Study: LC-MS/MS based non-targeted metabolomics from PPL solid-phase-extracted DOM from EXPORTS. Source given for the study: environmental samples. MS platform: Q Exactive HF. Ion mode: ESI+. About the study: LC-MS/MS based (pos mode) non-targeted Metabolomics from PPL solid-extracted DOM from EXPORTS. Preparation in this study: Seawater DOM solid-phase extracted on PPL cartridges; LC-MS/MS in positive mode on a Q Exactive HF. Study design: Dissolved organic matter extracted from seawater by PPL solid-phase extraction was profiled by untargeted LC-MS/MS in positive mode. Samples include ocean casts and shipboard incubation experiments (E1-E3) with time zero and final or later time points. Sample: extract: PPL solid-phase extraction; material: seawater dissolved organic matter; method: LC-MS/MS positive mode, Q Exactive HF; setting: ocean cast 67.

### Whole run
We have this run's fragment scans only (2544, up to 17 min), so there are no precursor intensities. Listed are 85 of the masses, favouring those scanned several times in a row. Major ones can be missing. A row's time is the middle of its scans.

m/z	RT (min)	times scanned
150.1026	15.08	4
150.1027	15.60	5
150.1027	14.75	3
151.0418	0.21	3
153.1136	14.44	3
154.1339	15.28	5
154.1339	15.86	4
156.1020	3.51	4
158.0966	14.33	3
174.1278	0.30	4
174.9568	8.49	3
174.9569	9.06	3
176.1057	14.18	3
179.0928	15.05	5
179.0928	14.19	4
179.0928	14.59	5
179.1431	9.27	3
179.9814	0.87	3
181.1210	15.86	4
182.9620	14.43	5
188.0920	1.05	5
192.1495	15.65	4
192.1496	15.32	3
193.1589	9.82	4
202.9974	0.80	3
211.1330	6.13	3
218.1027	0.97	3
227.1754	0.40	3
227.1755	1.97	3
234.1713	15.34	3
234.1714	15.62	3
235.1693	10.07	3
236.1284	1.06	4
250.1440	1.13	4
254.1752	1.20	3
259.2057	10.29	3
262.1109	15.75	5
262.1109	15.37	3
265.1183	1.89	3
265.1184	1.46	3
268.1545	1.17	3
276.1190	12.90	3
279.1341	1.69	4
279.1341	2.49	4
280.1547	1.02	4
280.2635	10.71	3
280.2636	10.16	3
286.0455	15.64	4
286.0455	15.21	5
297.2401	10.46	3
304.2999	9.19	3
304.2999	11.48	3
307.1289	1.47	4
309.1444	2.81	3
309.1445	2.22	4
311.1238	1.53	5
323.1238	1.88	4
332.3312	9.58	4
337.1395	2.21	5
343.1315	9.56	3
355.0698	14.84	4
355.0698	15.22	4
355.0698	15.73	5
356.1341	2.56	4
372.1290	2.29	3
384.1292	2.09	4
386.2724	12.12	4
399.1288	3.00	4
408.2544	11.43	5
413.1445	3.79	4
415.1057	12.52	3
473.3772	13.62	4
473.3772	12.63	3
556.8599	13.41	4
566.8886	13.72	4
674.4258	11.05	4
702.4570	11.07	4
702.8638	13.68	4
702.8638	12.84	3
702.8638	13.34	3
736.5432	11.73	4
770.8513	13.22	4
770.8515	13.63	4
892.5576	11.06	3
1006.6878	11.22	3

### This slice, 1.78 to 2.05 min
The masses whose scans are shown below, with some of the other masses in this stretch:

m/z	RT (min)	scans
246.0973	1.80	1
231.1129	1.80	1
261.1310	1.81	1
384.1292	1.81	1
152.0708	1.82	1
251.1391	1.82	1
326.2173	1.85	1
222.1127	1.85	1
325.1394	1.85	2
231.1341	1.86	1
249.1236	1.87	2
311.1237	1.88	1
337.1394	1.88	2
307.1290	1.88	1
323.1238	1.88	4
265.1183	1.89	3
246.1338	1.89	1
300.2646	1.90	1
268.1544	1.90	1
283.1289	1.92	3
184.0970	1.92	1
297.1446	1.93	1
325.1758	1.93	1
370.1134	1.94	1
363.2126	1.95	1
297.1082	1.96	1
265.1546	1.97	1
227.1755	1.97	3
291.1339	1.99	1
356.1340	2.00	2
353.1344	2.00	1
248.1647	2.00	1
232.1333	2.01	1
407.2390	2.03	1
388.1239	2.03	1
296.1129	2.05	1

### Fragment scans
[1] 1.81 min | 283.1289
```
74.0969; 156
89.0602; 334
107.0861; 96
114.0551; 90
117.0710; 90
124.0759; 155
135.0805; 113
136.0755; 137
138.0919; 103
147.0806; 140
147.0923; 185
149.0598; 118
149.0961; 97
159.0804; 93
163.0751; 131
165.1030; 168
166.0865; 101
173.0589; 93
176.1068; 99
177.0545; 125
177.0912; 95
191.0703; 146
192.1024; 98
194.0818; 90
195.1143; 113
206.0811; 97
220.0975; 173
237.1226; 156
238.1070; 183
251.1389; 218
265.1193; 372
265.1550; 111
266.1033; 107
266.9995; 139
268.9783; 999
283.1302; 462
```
Tentative composition C13H19N2O5+. Confidence 0.55.
Peak assignments: 283.1302 C13H19N2O5+ precursor; 266.1033 C13H16NO5+; 265.1193 C13H17N2O4+; 220.0975 C12H14NO3+; 206.0811 C11H12NO3+; 195.1143 C10H15N2O2+; 194.0818 C10H12NO3+; 192.1024 C11H14NO2+; 191.0703 C11H11O3+; 177.0912 C11H13O2+; 177.0545 C10H9O3+; 176.1068 C11H14NO+; 166.0865 C9H12NO2+; 165.1030 C9H13N2O+; 163.0751 C10H11O2+; 159.0804 C11H11O+; 149.0961 C10H13O+; 149.0598 C9H9O2+; 147.0923 C9H11N2+; 147.0806 C10H11O+; 138.0919 C8H12NO+; 136.0755 C8H10NO+; 135.0805 C9H11O+; 124.0759 C7H10NO+; 117.0710 C9H9+; 114.0551 C5H8NO2+; 107.0861 C8H11+; 89.0602 C4H9O2+; 74.0969 C4H12N+

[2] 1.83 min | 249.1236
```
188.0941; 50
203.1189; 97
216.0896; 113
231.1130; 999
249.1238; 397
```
Ion formula C13H17N2O3+; adduct and structure open. Confidence 1.00.
Peak assignments: 249.1238 C13H17N2O3+ precursor; 231.1130 C13H15N2O2+; 216.0896 C12H12N2O2+•; 203.1189 C12H15N2O+

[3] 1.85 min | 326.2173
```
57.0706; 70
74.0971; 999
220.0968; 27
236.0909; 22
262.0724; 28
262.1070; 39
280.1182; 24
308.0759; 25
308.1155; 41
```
Small ions: 74.0971 C4H12N+, 57.0706 C4H9+. Formula candidates: C14H32NO7+, score 0.41. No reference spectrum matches.

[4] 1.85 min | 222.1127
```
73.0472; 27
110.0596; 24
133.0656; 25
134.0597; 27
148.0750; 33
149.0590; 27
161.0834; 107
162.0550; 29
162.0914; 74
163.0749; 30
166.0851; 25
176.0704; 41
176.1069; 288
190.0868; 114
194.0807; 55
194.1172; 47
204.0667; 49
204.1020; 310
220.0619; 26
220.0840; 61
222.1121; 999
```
Ion C12H16NO3+, likely [M+H]+ of C12H15NO3; structure open. Confidence 0.87.
Peak assignments: 222.1121 C12H16NO3+ precursor; 204.1020 C12H14NO2+; 190.0868 C11H12NO2+; 176.1069 C11H14NO+; 176.0704 C10H10NO2+; 162.0914 C10H12NO+; 162.0550 C9H8NO2+; 161.0834 C10H11NO+•; 134.0597 C8H8NO+; 133.0656 C9H9O+; 110.0596 C6H8NO+

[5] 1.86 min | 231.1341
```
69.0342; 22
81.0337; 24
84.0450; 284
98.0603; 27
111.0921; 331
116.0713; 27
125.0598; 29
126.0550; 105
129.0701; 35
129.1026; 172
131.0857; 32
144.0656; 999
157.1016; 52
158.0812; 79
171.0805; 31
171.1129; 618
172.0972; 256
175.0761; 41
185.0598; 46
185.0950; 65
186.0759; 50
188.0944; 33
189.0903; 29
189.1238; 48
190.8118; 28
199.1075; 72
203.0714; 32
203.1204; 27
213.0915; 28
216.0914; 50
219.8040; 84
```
Ion C10H19N2O4+, likely [M+H]+ of C10H18N2O4; structure open. Confidence 0.86. Class: Carboxylic acids and derivatives.
Peak assignments: 199.1075 C9H15N2O3+; 189.1238 C8H17N2O3+; 186.0759 C8H12NO4+; 172.0972 C8H14NO3+; 171.1129 C8H15N2O2+; 158.0812 C7H12NO3+; 144.0656 C6H10NO3+; 129.1026 C6H13N2O+; 126.0550 C6H8NO2+; 111.0921 C6H11N2+; 84.0450 C4H6NO+

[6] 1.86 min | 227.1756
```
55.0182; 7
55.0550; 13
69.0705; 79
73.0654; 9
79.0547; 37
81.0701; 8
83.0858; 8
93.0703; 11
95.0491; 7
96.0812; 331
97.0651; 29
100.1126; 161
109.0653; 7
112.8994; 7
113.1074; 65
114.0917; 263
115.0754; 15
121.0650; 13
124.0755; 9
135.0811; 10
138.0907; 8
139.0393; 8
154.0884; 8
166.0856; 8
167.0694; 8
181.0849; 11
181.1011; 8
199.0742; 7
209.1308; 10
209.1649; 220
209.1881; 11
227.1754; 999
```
Ion formula C12H23N2O2+; adduct and structure open. Confidence 0.99.
Peak assignments: 227.1754 C12H23N2O2+ precursor; 209.1649 C12H21N2O+; 115.0754 C6H11O2+; 114.0917 C6H12NO+; 113.1074 C6H13N2+; 100.1126 C6H14N+; 97.0651 C6H9O+; 96.0812 C6H10N+; 79.0547 C6H7+; 69.0705 C5H9+

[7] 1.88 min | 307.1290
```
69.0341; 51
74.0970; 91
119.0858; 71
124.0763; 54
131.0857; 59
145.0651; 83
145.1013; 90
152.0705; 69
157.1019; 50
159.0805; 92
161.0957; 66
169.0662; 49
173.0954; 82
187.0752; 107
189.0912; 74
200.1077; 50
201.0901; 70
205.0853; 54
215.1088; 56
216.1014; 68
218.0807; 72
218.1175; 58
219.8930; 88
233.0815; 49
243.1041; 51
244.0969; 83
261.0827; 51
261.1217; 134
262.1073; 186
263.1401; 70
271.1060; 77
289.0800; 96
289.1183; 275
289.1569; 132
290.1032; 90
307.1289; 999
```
Ion C15H19N2O5+, likely [M+H]+ of C15H18N2O5; structure open. Confidence 0.70.
Peak assignments: 307.1289 C15H19N2O5+ precursor; 290.1032 C15H16NO5+; 289.1183 C15H17N2O4+; 263.1401 C14H19N2O3+; 244.0969 C14H14NO3+; 233.0815 C13H13O4+; 218.1175 C13H16NO2+; 200.1077 C13H14NO+; 189.0912 C12H13O2+; 187.0752 C12H11O2+; 169.0662 C12H9O+; 161.0957 C11H13O+; 159.0805 C11H11O+; 157.1019 C12H13+; 152.0705 C8H10NO2+; 145.1013 C11H13+; 145.0651 C10H9O+; 131.0857 C10H11+; 124.0763 C7H10NO+; 119.0858 C9H11+; 74.0970 C4H12N+; 69.0341 C4H5O+

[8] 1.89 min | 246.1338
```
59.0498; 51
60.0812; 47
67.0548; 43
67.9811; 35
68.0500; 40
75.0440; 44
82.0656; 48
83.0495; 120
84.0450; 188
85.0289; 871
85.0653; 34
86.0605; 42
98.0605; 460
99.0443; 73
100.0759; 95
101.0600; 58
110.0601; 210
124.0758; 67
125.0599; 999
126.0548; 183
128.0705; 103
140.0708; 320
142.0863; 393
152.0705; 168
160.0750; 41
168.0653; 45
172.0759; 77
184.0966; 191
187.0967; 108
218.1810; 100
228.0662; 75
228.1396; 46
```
[M+H]+ of CAR 4:1;O, C11H19NO5 (rule-based lipid annotation). The places of the oxygens and of any double bond are not determined.
Peak assignments: 187.0967 C9H15O4+; 184.0966 C9H14NO3+; 168.0653 C8H10NO3+; 152.0705 C8H10NO2+; 142.0863 C7H12NO2+; 140.0708 C7H10NO2+; 128.0705 C6H10NO2+; 126.0548 C6H8NO2+; 125.0599 C7H9O2+; 124.0758 C7H10NO+; 110.0601 C6H8NO+; 101.0600 C5H9O2+; 100.0759 C5H10NO+; 99.0443 C5H7O2+; 98.0605 C5H8NO+; 86.0605 C4H8NO+; 85.0289 C4H5O2+; 84.0450 C4H6NO+; 83.0495 C5H7O+; 82.0656 C5H8N+; 75.0440 C3H7O2+; 68.0500 C4H6N+; 67.0548 C5H7+; 60.0812 C3H10N+; 59.0498 C3H7O+

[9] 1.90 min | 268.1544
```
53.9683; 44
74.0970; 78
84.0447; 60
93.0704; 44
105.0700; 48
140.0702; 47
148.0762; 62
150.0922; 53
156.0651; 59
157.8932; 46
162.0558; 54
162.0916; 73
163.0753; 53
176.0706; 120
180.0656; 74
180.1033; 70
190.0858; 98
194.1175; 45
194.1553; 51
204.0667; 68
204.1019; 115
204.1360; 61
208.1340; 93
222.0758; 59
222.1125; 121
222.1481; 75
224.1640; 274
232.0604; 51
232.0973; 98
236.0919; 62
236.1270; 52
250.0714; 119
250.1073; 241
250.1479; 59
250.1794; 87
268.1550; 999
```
Ion formula C14H22NO4+; adduct and structure open.

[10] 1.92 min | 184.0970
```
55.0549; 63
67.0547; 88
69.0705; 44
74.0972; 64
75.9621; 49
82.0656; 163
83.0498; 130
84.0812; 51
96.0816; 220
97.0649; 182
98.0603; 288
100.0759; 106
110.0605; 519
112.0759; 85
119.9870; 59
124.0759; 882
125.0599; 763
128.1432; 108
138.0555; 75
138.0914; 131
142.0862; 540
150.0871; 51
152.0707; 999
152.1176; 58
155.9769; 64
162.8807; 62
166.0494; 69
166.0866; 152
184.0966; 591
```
Ion formula C9H14NO3+; adduct and structure open. Confidence 0.99.
Peak assignments: 184.0966 C9H14NO3+ precursor; 166.0866 C9H12NO2+; 152.0707 C8H10NO2+; 142.0862 C7H12NO2+; 138.0914 C8H12NO+; 138.0555 C7H8NO2+; 125.0599 C7H9O2+; 124.0759 C7H10NO+; 112.0759 C6H10NO+; 110.0605 C6H8NO+; 100.0759 C5H10NO+; 98.0603 C5H8NO+; 97.0649 C6H9O+; 96.0816 C6H10N+; 84.0812 C5H10N+; 83.0498 C5H7O+; 82.0656 C5H8N+; 69.0705 C5H9+; 67.0547 C5H7+; 55.0549 C4H7+

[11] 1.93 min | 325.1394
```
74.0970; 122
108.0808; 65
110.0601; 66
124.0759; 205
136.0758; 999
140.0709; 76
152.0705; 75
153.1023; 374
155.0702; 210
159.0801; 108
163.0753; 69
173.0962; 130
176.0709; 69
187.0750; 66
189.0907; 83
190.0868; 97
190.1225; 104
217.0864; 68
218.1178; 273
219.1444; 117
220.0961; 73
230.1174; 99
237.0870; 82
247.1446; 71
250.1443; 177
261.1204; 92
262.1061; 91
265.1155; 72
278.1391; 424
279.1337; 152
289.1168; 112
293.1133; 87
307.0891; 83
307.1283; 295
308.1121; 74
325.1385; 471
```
Ion formula C15H21N2O6+; adduct and structure open. Confidence 0.99.
Peak assignments: 325.1385 C15H21N2O6+ precursor; 293.1133 C14H17N2O5+; 250.1443 C14H20NO3+; 247.1446 C14H19N2O2+; 237.0870 C11H13N2O4+; 218.1178 C13H16NO2+; 217.0864 C13H13O3+; 190.1225 C12H16NO+; 190.0868 C11H12NO2+; 176.0709 C10H10NO2+; 173.0962 C12H13O+; 163.0753 C10H11O2+; 159.0801 C11H11O+; 155.0702 C8H11O3+; 153.1023 C8H13N2O+; 152.0705 C8H10NO2+; 140.0709 C7H10NO2+; 136.0758 C8H10NO+; 124.0759 C7H10NO+; 110.0601 C6H8NO+; 108.0808 C7H10N+; 74.0970 C4H12N+

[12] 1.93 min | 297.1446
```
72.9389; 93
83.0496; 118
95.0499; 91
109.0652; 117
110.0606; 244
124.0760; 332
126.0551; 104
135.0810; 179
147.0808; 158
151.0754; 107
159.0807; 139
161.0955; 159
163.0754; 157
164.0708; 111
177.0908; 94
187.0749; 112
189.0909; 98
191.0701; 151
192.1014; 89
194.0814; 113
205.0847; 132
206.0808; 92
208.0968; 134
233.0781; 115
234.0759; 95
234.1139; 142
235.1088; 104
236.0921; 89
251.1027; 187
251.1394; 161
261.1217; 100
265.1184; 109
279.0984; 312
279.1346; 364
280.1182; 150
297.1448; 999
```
Ion C14H21N2O5+, likely [M+H]+ of C14H20N2O5; structure open. Confidence 0.72.
Peak assignments: 297.1448 C14H21N2O5+ precursor; 280.1182 C14H18NO5+; 279.1346 C14H19N2O4+; 265.1184 C13H17N2O4+; 251.1394 C13H19N2O3+; 251.1027 C12H15N2O4+; 236.0921 C12H14NO4+; 235.1088 C12H15N2O3+; 234.1139 C13H16NO3+; 208.0968 C11H14NO3+; 194.0814 C10H12NO3+; 191.0701 C11H11O3+; 189.0909 C12H13O2+; 177.0908 C11H13O2+; 164.0708 C9H10NO2+; 163.0754 C10H11O2+; 159.0807 C11H11O+; 151.0754 C9H11O2+; 147.0808 C10H11O+; 135.0810 C9H11O+; 126.0551 C6H8NO2+; 124.0760 C7H10NO+; 110.0606 C6H8NO+; 109.0652 C7H9O+; 95.0499 C6H7O+; 83.0496 C5H7O+

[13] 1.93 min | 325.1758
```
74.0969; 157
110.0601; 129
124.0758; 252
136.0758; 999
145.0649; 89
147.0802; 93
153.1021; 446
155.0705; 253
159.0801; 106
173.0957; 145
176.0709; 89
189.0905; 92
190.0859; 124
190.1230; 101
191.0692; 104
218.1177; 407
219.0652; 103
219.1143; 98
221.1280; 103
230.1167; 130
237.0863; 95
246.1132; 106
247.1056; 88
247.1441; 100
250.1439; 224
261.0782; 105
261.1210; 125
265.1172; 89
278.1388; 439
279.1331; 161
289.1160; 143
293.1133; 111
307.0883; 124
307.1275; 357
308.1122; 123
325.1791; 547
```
Neutral losses: C2H5NO2 to 250.1439. Small ions: 155.0705 C8H11O3+, 145.0649 C10H9O+, 136.0758 C8H10NO+, 124.0758 C7H10NO+, 110.0601 C6H8NO+, 74.0969 C4H12N+. Commonly read as 136.0758 (tyrosine immonium), though other structures fit. No formula scored well. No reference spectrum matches.

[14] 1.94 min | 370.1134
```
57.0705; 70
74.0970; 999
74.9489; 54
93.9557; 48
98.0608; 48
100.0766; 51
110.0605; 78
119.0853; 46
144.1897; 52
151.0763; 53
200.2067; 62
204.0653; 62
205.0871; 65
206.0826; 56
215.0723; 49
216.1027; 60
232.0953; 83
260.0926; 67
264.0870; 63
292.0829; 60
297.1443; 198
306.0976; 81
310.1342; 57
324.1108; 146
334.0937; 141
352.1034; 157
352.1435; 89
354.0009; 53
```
Ion C16H20NO9+, likely [M+H]+ of C16H19NO9; structure open. Confidence 0.72.
Peak assignments: 352.1034 C16H18NO8+; 334.0937 C16H16NO7+; 306.0976 C15H16NO6+; 292.0829 C14H14NO6+; 264.0870 C13H14NO5+; 260.0926 C14H14NO4+; 216.1027 C13H14NO2+; 206.0826 C11H12NO3+; 205.0871 C12H13O3+; 204.0653 C11H10NO3+; 151.0763 C9H11O2+; 119.0853 C9H11+; 110.0605 C6H8NO+; 100.0766 C5H10NO+; 98.0608 C5H8NO+; 74.0970 C4H12N+; 57.0705 C4H9+

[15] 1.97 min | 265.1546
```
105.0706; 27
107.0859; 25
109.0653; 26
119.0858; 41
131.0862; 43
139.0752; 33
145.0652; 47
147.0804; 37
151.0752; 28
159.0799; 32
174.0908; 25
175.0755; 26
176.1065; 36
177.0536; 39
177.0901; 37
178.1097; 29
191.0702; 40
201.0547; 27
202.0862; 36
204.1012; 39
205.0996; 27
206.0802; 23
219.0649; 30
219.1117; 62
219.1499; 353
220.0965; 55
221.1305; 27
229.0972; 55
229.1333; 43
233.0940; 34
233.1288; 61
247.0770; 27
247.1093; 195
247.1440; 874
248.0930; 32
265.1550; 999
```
Ion formula C14H21N2O3+; adduct and structure open. Confidence 0.99.
Peak assignments: 265.1550 C14H21N2O3+ precursor; 247.1440 C14H19N2O2+; 233.1288 C13H17N2O2+; 219.1499 C13H19N2O+; 202.0862 C12H12NO2+; 191.0702 C11H11O3+; 147.0804 C10H11O+; 145.0652 C10H9O+; 131.0862 C10H11+; 119.0858 C9H11+

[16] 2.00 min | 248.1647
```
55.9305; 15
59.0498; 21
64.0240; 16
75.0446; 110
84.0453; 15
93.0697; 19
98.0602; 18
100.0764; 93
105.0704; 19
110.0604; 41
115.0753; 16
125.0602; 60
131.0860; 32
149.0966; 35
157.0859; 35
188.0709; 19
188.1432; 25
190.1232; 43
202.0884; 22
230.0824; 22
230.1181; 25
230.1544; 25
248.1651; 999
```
Ion formula C15H22NO2+; adduct and structure open. Confidence 1.00.
Peak assignments: 248.1651 C15H22NO2+ precursor; 230.1544 C15H20NO+; 190.1232 C12H16NO+; 188.1432 C13H18N+; 149.0966 C10H13O+; 131.0860 C10H11+; 125.0602 C7H9O2+; 115.0753 C6H11O2+; 110.0604 C6H8NO+; 105.0704 C8H9+; 100.0764 C5H10NO+; 98.0602 C5H8NO+; 93.0697 C7H9+; 84.0453 C4H6NO+; 75.0446 C3H7O2+; 59.0498 C3H7O+

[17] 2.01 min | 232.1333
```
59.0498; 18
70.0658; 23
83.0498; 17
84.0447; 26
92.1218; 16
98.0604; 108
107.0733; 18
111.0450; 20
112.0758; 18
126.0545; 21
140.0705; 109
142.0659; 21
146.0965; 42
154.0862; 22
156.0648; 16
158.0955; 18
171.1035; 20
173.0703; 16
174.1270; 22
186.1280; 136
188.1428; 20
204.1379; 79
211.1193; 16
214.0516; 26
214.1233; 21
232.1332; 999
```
Ion formula C14H18NO2+; adduct and structure open. Confidence 1.00.
Peak assignments: 232.1332 C14H18NO2+ precursor; 214.1233 C14H16NO+; 186.1280 C13H16N+; 154.0862 C8H12NO2+; 146.0965 C10H12N+; 142.0659 C10H8N+; 140.0705 C7H10NO2+; 126.0545 C6H8NO2+; 112.0758 C6H10NO+; 111.0450 C6H7O2+; 107.0733 C7H9N+•; 98.0604 C5H8NO+; 84.0447 C4H6NO+; 83.0498 C5H7O+; 70.0658 C4H8N+; 59.0498 C3H7O+

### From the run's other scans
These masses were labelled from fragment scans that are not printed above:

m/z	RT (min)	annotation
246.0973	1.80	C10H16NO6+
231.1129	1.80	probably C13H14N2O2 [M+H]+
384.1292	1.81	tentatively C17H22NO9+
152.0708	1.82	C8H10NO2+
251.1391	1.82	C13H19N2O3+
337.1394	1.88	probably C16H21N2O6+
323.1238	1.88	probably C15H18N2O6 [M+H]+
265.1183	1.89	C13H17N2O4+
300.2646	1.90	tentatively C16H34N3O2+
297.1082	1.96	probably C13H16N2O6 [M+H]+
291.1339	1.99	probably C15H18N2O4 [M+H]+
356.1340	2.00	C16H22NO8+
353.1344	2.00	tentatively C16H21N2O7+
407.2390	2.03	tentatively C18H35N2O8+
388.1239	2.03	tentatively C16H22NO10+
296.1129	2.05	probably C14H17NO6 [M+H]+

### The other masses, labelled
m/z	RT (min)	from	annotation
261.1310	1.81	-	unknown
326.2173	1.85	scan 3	unknown
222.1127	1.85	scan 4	probably C12H15NO3 [M+H]+
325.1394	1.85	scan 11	C15H21N2O6+
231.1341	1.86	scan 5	probably C10H18N2O4 [M+H]+
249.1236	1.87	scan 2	C13H17N2O3+
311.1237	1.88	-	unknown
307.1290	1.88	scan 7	probably C15H18N2O5 [M+H]+
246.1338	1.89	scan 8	CAR 4:1;O, C11H19NO5 [M+H]+
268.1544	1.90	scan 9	probably C14H22NO4+
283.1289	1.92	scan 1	tentatively C13H19N2O5+
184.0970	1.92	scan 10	C9H14NO3+
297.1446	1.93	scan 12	probably C14H20N2O5 [M+H]+
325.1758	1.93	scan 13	unknown
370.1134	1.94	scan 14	probably C16H19NO9 [M+H]+
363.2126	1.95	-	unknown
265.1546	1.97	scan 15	C14H21N2O3+
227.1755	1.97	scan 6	C12H23N2O2+
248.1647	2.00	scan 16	C15H22NO2+
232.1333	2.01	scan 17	C14H18NO2+